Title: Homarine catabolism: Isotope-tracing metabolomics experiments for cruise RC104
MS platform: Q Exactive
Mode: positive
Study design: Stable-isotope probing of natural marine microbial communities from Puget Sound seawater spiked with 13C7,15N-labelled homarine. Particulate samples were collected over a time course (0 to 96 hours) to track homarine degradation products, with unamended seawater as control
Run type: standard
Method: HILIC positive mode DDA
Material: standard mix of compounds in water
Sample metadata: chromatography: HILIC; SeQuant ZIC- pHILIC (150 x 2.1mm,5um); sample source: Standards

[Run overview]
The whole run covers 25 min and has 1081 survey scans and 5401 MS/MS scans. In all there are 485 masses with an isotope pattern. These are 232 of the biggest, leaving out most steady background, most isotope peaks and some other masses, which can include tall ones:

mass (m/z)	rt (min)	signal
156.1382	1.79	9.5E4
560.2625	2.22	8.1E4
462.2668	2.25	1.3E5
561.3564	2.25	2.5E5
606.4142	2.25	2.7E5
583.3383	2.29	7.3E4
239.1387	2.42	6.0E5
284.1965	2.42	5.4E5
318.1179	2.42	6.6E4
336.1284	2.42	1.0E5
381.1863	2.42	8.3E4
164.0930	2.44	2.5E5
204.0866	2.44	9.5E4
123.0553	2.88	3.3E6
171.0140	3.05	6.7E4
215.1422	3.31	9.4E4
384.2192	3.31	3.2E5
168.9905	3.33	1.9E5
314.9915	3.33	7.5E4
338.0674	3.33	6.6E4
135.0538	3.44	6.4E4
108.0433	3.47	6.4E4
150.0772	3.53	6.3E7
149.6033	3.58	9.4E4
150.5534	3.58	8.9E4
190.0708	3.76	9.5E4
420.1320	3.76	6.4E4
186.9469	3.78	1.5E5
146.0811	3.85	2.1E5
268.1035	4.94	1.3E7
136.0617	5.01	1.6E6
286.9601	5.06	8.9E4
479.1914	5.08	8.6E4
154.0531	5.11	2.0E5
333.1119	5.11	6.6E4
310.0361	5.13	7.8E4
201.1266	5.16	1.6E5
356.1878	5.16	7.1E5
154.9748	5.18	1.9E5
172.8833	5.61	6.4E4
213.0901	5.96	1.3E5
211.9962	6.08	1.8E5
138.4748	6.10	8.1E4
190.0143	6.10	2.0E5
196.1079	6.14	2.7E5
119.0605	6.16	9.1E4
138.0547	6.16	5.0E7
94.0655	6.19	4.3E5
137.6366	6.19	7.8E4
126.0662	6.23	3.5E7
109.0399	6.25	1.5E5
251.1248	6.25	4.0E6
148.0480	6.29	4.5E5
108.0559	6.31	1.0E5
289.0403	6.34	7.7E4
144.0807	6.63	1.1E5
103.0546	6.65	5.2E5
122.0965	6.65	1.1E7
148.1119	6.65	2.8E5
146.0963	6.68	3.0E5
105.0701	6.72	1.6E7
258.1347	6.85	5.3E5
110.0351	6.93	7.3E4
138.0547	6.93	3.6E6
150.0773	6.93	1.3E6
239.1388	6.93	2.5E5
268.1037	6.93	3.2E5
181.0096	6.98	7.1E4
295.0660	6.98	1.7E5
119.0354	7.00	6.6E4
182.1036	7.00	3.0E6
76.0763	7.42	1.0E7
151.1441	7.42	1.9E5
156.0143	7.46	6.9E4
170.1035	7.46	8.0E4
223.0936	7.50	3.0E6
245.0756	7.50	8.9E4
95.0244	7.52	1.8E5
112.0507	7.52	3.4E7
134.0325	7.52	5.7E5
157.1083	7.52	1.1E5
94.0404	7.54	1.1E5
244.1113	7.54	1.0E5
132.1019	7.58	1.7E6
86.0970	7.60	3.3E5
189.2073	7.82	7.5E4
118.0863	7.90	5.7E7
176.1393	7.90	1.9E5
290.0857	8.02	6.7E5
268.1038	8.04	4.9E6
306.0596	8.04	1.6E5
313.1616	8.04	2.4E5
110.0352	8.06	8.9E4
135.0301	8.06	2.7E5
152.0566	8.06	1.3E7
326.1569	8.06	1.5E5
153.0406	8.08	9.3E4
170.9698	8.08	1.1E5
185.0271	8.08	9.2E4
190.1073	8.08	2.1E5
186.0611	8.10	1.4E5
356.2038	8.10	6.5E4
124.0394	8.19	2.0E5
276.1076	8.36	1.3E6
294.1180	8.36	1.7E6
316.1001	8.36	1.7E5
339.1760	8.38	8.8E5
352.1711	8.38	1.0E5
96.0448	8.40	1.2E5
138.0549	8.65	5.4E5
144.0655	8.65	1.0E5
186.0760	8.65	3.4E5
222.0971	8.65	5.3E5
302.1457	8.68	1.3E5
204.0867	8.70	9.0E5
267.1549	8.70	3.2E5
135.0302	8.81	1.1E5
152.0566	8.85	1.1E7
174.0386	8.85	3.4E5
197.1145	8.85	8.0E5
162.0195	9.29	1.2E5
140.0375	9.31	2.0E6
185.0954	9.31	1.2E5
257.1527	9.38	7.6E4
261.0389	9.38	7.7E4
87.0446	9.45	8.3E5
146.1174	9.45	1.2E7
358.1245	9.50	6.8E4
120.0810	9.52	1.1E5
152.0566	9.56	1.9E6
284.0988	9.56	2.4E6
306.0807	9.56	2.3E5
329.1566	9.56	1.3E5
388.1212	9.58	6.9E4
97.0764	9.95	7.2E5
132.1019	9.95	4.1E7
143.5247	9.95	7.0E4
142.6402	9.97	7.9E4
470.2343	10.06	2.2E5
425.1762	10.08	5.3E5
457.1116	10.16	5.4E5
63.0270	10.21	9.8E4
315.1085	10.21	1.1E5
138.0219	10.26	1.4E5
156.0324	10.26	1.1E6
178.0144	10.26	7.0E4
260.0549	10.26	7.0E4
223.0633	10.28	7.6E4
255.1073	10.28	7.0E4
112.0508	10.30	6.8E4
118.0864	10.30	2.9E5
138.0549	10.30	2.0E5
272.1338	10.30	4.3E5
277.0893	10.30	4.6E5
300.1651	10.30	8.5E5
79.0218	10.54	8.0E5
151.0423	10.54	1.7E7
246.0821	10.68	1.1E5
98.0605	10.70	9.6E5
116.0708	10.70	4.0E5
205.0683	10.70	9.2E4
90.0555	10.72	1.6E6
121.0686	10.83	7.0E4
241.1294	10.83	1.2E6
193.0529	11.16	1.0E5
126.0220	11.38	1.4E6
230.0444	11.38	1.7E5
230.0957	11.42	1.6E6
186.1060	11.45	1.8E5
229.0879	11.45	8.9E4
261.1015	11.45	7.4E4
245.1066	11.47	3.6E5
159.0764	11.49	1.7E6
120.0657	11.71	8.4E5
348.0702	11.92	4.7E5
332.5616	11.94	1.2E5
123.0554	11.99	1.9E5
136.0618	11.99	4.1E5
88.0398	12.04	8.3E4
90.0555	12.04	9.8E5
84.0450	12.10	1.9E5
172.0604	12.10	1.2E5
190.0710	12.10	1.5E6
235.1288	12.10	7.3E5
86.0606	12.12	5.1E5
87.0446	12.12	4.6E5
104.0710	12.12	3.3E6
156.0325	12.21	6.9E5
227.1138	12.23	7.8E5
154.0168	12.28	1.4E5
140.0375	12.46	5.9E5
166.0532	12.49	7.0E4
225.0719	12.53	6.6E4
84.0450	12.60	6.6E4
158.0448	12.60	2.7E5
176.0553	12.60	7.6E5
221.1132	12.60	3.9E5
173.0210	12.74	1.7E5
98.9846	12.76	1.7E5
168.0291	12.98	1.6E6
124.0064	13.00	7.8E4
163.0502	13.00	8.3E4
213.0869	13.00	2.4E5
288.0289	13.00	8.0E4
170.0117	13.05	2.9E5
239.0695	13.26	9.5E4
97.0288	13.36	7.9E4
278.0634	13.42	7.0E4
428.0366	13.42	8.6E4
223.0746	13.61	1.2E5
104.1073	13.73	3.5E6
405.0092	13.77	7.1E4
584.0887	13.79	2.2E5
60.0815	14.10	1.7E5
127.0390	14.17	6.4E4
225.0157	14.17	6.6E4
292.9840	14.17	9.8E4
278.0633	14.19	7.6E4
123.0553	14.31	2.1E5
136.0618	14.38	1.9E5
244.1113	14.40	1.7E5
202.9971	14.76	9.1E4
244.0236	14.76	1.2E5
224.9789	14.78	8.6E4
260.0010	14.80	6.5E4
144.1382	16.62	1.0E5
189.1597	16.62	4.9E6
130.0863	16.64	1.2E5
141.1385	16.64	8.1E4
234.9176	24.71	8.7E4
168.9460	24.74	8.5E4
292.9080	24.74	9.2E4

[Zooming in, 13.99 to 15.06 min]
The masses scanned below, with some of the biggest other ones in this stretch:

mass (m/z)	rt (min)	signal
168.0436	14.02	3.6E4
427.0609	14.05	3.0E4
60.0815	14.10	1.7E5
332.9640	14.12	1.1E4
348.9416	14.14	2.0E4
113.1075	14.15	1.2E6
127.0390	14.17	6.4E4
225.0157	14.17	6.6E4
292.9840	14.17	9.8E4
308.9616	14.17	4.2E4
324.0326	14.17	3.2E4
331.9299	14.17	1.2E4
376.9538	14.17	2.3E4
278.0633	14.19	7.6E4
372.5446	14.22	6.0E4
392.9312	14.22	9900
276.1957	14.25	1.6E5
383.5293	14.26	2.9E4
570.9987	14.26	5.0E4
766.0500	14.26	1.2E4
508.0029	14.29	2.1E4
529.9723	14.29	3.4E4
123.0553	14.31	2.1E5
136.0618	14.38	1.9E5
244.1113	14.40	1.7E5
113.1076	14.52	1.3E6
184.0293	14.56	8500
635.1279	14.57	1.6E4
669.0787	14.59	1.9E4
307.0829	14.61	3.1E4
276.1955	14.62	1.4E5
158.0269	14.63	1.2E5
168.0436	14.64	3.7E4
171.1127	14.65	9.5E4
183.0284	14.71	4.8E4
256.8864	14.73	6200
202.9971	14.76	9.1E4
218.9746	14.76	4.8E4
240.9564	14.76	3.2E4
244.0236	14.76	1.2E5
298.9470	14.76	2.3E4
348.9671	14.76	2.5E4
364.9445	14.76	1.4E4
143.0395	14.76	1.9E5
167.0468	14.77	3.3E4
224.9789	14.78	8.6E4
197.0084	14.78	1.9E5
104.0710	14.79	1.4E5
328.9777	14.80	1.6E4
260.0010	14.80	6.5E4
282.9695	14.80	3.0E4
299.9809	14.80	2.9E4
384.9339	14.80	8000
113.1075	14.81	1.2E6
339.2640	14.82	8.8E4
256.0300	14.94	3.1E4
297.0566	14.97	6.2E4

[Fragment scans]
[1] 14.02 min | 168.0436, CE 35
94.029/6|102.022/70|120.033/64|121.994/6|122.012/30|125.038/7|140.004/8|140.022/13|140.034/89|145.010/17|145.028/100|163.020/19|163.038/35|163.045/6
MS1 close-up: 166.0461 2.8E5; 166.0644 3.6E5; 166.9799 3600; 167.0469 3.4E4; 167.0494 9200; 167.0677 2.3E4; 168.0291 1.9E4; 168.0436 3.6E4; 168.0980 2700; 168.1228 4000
By mass alone: 94.029 C5H4NO+.

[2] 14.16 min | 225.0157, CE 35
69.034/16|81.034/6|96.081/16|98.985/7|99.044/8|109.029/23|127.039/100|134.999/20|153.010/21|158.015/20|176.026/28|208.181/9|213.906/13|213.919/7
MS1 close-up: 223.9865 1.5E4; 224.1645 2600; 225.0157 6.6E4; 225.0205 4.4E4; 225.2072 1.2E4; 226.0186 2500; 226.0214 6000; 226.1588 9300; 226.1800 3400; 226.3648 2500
Composition C6H10O7P+; not identified further. This ion alone may not settle the call.
Peaks: 69.034 C4H5O+; 81.034 C5H5O+; 98.985 H4O4P+; 99.044 C5H7O2+; 109.029 C6H5O2+; 127.039 C6H7O3+

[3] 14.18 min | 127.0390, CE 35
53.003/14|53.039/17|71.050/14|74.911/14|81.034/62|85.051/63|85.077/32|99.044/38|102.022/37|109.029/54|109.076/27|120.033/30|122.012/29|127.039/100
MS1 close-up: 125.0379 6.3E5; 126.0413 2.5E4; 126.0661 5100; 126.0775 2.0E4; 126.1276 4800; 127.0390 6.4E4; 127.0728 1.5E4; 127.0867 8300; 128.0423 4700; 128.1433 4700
Composition C6H7O3+; not identified further.

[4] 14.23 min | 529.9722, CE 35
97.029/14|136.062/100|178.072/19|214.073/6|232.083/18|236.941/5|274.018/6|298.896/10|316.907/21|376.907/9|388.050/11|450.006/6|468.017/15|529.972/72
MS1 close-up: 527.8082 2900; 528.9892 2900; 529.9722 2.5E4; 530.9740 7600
By mass alone: 136.062 C5H6N5+, 97.029 C5H5O2+. Possible markers: 136.062 (protonated adenine).

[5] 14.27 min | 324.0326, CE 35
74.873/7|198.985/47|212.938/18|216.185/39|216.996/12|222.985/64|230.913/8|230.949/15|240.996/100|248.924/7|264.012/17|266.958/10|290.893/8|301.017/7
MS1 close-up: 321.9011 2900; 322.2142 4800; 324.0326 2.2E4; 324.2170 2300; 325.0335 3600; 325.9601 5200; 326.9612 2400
Mass differences fit C2H4O2 to 264.012. Formula candidates: C17H10NO4S+ 0.36.

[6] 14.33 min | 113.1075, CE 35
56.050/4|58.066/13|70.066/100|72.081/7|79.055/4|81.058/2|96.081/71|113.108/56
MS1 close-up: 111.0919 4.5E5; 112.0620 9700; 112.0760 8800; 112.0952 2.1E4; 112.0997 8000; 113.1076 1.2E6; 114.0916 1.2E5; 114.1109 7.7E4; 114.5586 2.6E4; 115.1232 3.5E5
Ion C6H13N2+, likely [M+H]+ of C6H12N2; structure open.
Peaks: 56.050 C3H6N+; 58.066 C3H8N+; 70.066 C4H8N+; 72.081 C4H10N+; 96.081 C6H10N+; 113.108 precursor

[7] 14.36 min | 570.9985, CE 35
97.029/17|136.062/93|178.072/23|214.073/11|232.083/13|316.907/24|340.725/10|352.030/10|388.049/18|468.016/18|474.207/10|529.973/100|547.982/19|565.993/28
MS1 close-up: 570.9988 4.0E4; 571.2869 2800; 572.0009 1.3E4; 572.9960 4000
By mass alone: 136.062 C5H6N5+, 97.029 C5H5O2+. Possible markers: 136.062 (protonated adenine).

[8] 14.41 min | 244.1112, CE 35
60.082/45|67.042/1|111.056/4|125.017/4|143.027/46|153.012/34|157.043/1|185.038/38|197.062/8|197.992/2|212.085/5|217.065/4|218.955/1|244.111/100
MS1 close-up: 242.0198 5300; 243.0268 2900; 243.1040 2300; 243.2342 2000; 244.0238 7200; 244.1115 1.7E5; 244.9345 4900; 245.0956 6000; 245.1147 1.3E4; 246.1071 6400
Mass differences fit CH4O to 212.085, C3H9N to 185.038. By mass alone: 111.056 C5H7N2O+.

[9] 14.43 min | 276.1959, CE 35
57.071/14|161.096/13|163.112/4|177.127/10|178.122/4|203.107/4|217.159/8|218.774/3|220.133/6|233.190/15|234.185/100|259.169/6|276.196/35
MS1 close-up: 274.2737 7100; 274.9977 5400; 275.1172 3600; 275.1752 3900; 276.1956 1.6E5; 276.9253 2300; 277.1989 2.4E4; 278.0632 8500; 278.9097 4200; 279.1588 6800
Composition C17H26NO2+; not identified further.
Peaks: 57.071 C4H9+; 161.096 C11H13O+; 177.127 C12H17O+; 217.159 C15H21O+; 220.133 C13H18NO2+; 233.190 C16H25O+; 234.185 C15H24NO+; 259.169 C17H23O2+; 276.196 precursor

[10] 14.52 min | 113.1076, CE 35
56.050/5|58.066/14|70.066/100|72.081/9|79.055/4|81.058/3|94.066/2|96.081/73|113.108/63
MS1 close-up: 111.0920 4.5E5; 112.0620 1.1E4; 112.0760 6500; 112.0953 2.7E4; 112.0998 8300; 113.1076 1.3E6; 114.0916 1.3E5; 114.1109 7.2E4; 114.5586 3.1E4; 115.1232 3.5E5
Ion C6H13N2+, likely [M+H]+ of C6H12N2; structure open.
Peaks: 56.050 C3H6N+; 58.066 C3H8N+; 70.066 C4H8N+; 72.081 C4H10N+; 96.081 C6H10N+; 113.108 precursor

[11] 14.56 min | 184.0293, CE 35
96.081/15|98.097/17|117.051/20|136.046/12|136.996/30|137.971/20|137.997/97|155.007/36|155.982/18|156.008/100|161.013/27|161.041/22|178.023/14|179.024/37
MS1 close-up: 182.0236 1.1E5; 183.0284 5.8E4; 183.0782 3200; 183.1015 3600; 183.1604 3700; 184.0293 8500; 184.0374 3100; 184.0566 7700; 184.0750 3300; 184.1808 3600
Likely iron adduct ion: FeC6H12N2O+. The spectrum may be mixed.

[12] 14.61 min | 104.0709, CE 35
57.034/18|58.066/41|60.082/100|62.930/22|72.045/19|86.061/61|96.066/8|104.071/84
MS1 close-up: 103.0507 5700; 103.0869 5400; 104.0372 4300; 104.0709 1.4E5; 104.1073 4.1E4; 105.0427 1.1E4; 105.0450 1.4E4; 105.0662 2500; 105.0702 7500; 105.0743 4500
Ion C4H10NO2+, likely [M+H]+ of C4H9NO2; structure open. Class: Carboxylic acids and derivatives.
Ranked candidates for C4H9NO2 [M+H]+: 3-aminoisobutanoic acid, CC(CN)C(=O)O 46%; other 54%
Peaks: 57.034 C3H5O+; 58.066 C3H8N+; 60.082 C3H10N+; 72.045 C3H6NO+; 86.061 C4H8NO+; 104.071 precursor

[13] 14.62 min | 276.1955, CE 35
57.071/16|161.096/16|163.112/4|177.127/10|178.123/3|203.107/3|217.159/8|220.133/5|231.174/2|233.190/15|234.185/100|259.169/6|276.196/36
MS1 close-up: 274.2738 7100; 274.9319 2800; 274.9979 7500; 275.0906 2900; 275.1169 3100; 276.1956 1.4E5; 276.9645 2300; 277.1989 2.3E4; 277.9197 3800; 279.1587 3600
Composition C17H26NO2+; not identified further.
Ranked candidates for C17H25NO2 [M+H]+: CC(C)(C)c1cc(C2CC(=O)N2)cc(C(C)(C)C)c1O (in silico) 10%; 3-(3,5-ditert-butyl-2-hydroxyphenyl)prop-2-enamide, CC(C)(C)c1cc(C=CC(N)=O)c(O)c(C(C)(C)C)c1 3%; other 87%
Peaks: 57.071 C4H9+; 161.096 C11H13O+; 163.112 C11H15O+; 177.127 C12H17O+; 217.159 C15H21O+; 220.133 C13H18NO2+; 233.190 C16H25O+; 234.185 C15H24NO+; 259.169 C17H23O2+; 276.196 precursor

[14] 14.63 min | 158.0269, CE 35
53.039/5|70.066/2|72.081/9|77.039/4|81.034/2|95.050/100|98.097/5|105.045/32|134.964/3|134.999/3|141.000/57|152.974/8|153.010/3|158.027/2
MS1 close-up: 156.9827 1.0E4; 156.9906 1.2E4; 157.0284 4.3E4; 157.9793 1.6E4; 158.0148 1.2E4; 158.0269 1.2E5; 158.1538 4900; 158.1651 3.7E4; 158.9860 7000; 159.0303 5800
Putatively Benzenesulfonamide (C6H7NO2S, [M+H]+): OS(=N)(=O)c1ccccc1.
Peaks: 53.039 C4H5+; 77.039 C6H5+ phenyl; 81.034 C5H5O+; 95.050 C6H7O+; 141.000 C6H5O2S+; 158.027 precursor

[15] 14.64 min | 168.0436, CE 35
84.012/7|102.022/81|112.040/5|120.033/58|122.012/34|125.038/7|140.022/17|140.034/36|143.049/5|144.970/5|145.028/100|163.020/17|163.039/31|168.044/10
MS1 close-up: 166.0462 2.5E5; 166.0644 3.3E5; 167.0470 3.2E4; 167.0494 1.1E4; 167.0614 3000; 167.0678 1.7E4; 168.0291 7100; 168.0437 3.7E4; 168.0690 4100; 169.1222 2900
Not annotated.

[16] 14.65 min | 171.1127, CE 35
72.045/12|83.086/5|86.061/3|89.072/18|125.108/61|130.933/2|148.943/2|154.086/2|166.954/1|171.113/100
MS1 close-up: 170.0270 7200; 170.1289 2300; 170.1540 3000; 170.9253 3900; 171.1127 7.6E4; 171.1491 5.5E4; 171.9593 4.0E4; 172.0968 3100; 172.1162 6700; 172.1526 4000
Composition C8H15N2O2+; not identified further. Class: Carboxylic acids and derivatives.
Peaks: 72.045 C3H6NO+; 83.086 C6H11+; 86.061 C4H8NO+; 89.072 C3H9N2O+; 125.108 C7H13N2+; 171.113 precursor

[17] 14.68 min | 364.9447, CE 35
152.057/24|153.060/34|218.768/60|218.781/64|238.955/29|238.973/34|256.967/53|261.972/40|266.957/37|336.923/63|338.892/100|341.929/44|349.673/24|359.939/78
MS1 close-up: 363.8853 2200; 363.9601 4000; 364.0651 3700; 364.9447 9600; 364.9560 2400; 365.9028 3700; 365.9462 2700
Reads as inorganic or metal-containing ion.

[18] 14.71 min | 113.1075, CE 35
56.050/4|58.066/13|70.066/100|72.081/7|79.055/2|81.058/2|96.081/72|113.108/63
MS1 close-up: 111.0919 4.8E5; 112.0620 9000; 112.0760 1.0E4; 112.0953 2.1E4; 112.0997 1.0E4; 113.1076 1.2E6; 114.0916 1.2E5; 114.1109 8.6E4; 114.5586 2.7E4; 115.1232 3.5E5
Ion C6H13N2+, likely [M+H]+ of C6H12N2; structure open.
Peaks: 58.066 C3H8N+; 70.066 C4H8N+; 72.081 C4H10N+; 96.081 C6H10N+; 113.108 precursor

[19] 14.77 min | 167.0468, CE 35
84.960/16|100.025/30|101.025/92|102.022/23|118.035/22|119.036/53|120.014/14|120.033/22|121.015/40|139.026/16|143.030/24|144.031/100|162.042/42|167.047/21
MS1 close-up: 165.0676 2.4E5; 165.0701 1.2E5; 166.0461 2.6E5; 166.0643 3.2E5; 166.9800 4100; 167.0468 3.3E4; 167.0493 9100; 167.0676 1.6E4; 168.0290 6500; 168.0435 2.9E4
Best ion formula, uncertain: C5H12O4P+. This ion alone may not settle the call. Some main peaks are unassigned, so the spectrum may be mixed. The spectrum may be mixed.

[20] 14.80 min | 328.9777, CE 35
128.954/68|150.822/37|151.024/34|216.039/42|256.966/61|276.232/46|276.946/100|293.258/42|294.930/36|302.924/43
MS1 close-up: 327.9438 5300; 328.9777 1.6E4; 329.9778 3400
Reads as inorganic or metal-containing ion.

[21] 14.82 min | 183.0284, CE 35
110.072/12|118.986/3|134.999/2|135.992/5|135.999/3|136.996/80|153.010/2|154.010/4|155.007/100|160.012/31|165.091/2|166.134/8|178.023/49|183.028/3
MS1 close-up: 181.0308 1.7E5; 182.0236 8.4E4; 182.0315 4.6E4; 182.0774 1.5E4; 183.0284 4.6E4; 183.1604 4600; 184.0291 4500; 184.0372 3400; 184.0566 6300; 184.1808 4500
Not annotated.

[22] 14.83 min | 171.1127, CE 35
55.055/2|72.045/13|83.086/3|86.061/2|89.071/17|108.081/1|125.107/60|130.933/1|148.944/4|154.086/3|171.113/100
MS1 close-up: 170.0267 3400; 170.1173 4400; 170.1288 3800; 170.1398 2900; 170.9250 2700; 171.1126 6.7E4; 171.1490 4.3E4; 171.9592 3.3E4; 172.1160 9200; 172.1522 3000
Ion C8H15N2O2+, likely [M+H]+ of C8H14N2O2; structure open.
Peaks: 72.045 C3H6NO+; 83.086 C6H11+; 89.071 C3H9N2O+; 125.107 C7H13N2+; 154.086 C8H12NO2+; 171.113 precursor

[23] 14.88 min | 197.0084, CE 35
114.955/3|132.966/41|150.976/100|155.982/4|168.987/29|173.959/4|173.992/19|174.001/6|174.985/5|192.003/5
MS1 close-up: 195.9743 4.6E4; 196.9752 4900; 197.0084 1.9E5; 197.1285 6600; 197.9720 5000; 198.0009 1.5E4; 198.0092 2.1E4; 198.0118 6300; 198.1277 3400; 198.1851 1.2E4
Reads as inorganic or metal-containing ion.

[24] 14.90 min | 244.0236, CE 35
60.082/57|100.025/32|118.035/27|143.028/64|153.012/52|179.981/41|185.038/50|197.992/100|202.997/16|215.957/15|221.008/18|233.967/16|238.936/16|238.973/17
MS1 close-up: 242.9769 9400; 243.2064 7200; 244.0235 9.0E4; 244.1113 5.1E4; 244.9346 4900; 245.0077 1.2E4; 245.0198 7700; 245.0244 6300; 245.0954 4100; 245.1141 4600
Likely iron adduct ion: FeC6H15NO4Na+.

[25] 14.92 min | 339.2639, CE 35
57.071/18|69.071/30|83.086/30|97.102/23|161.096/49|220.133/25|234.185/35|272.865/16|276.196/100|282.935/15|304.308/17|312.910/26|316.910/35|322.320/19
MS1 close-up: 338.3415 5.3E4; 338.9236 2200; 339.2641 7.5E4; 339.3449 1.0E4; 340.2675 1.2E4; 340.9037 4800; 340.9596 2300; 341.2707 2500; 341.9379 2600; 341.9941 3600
Best ion formula, uncertain: C19H35N2O3+.
Peaks: 57.071 C4H9+; 69.071 C5H9+; 83.086 C6H11+; 97.102 C7H13+; 161.096 C11H13O+; 234.185 C15H24NO+; 276.196 C17H26NO2+

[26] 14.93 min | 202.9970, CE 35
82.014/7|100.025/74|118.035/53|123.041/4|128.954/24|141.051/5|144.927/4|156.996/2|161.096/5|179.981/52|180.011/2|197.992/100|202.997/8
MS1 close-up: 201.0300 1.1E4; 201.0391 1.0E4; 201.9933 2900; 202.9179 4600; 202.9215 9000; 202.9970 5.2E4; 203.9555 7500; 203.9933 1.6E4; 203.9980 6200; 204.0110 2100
Likely magnesium adduct ion: MgC4H7N2O4S+.

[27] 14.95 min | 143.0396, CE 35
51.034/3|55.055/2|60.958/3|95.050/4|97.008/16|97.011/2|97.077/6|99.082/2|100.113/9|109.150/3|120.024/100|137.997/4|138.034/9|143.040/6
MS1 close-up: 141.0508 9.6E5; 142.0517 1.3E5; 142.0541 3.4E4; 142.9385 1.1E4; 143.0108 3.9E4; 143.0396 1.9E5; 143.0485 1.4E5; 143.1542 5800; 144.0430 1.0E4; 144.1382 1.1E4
No annotation. The spectrum may be mixed.

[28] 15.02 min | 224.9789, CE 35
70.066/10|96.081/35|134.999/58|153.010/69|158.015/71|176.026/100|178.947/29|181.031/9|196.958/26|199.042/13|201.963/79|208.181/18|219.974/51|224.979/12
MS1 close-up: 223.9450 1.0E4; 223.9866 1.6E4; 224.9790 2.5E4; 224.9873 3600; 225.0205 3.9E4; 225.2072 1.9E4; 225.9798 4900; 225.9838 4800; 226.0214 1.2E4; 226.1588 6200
Unknown. The spectrum may be mixed.

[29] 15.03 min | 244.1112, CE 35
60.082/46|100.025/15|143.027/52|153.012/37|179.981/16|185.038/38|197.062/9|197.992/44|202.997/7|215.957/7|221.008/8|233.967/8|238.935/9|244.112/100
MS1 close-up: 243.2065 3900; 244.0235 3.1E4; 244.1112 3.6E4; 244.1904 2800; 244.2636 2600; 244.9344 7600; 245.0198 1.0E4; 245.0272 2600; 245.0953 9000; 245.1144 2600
Mass differences fit C3H9N to 185.038. The spectrum may be mixed.

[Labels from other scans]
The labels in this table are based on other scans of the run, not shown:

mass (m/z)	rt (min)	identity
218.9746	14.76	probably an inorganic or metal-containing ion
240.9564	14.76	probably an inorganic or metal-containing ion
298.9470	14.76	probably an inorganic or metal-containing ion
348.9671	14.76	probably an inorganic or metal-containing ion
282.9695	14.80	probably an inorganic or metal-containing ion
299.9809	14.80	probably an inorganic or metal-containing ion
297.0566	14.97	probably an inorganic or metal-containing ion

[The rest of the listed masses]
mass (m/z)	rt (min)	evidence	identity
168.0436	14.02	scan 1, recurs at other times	unknown (perhaps background, or a peak's tail)
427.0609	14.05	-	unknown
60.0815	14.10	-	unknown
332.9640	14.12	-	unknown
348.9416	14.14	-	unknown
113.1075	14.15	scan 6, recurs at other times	probably C6H12N2 [M+H]+ (perhaps background, or a peak's tail)
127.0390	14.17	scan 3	probably C6H7O3+
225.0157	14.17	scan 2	probably C6H10O7P+
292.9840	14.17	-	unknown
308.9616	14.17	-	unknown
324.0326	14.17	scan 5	unknown
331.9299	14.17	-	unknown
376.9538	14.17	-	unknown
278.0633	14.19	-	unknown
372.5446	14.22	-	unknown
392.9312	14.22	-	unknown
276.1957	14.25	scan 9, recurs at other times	C17H26NO2+ (perhaps background, or a peak's tail)
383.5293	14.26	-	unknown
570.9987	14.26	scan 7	unknown
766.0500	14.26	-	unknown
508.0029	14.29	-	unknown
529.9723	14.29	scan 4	unknown
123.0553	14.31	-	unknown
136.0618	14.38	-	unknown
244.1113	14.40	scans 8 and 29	unknown
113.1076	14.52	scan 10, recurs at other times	probably C6H12N2 [M+H]+ (perhaps background, or a peak's tail)
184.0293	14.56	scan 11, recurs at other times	probably an iron adduct ion (perhaps background, or a peak's tail)
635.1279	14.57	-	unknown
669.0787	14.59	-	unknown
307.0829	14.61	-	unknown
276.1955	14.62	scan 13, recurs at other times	C17H26NO2+ (perhaps background, or a peak's tail)
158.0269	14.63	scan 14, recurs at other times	putatively Benzenesulfonamide, C6H7NO2S [M+H]+ (perhaps background, or a peak's tail)
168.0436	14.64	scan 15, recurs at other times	unknown (perhaps background, or a peak's tail)
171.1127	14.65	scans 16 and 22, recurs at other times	probably C8H14N2O2 [M+H]+ (perhaps background, or a peak's tail)
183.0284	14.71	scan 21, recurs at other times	unknown (perhaps background, or a peak's tail)
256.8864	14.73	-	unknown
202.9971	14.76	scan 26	probably a magnesium adduct ion
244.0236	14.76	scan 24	probably an iron adduct ion
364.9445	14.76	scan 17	probably an inorganic or metal-containing ion
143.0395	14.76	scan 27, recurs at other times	unknown (perhaps background, or a peak's tail)
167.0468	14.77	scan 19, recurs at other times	tentatively C5H12O4P+ (the spectrum may be mixed) (perhaps background, or a peak's tail)
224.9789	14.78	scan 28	unknown
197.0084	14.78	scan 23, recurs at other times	probably an inorganic or metal-containing ion (perhaps background, or a peak's tail)
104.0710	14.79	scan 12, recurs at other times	probably C4H9NO2 [M+H]+ (perhaps background, or a peak's tail)
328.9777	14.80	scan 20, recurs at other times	probably an inorganic or metal-containing ion (perhaps background, or a peak's tail)
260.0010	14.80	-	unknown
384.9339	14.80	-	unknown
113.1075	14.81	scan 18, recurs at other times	probably C6H12N2 [M+H]+ (perhaps background, or a peak's tail)
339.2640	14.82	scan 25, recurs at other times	tentatively C19H35N2O3+ (perhaps background, or a peak's tail)
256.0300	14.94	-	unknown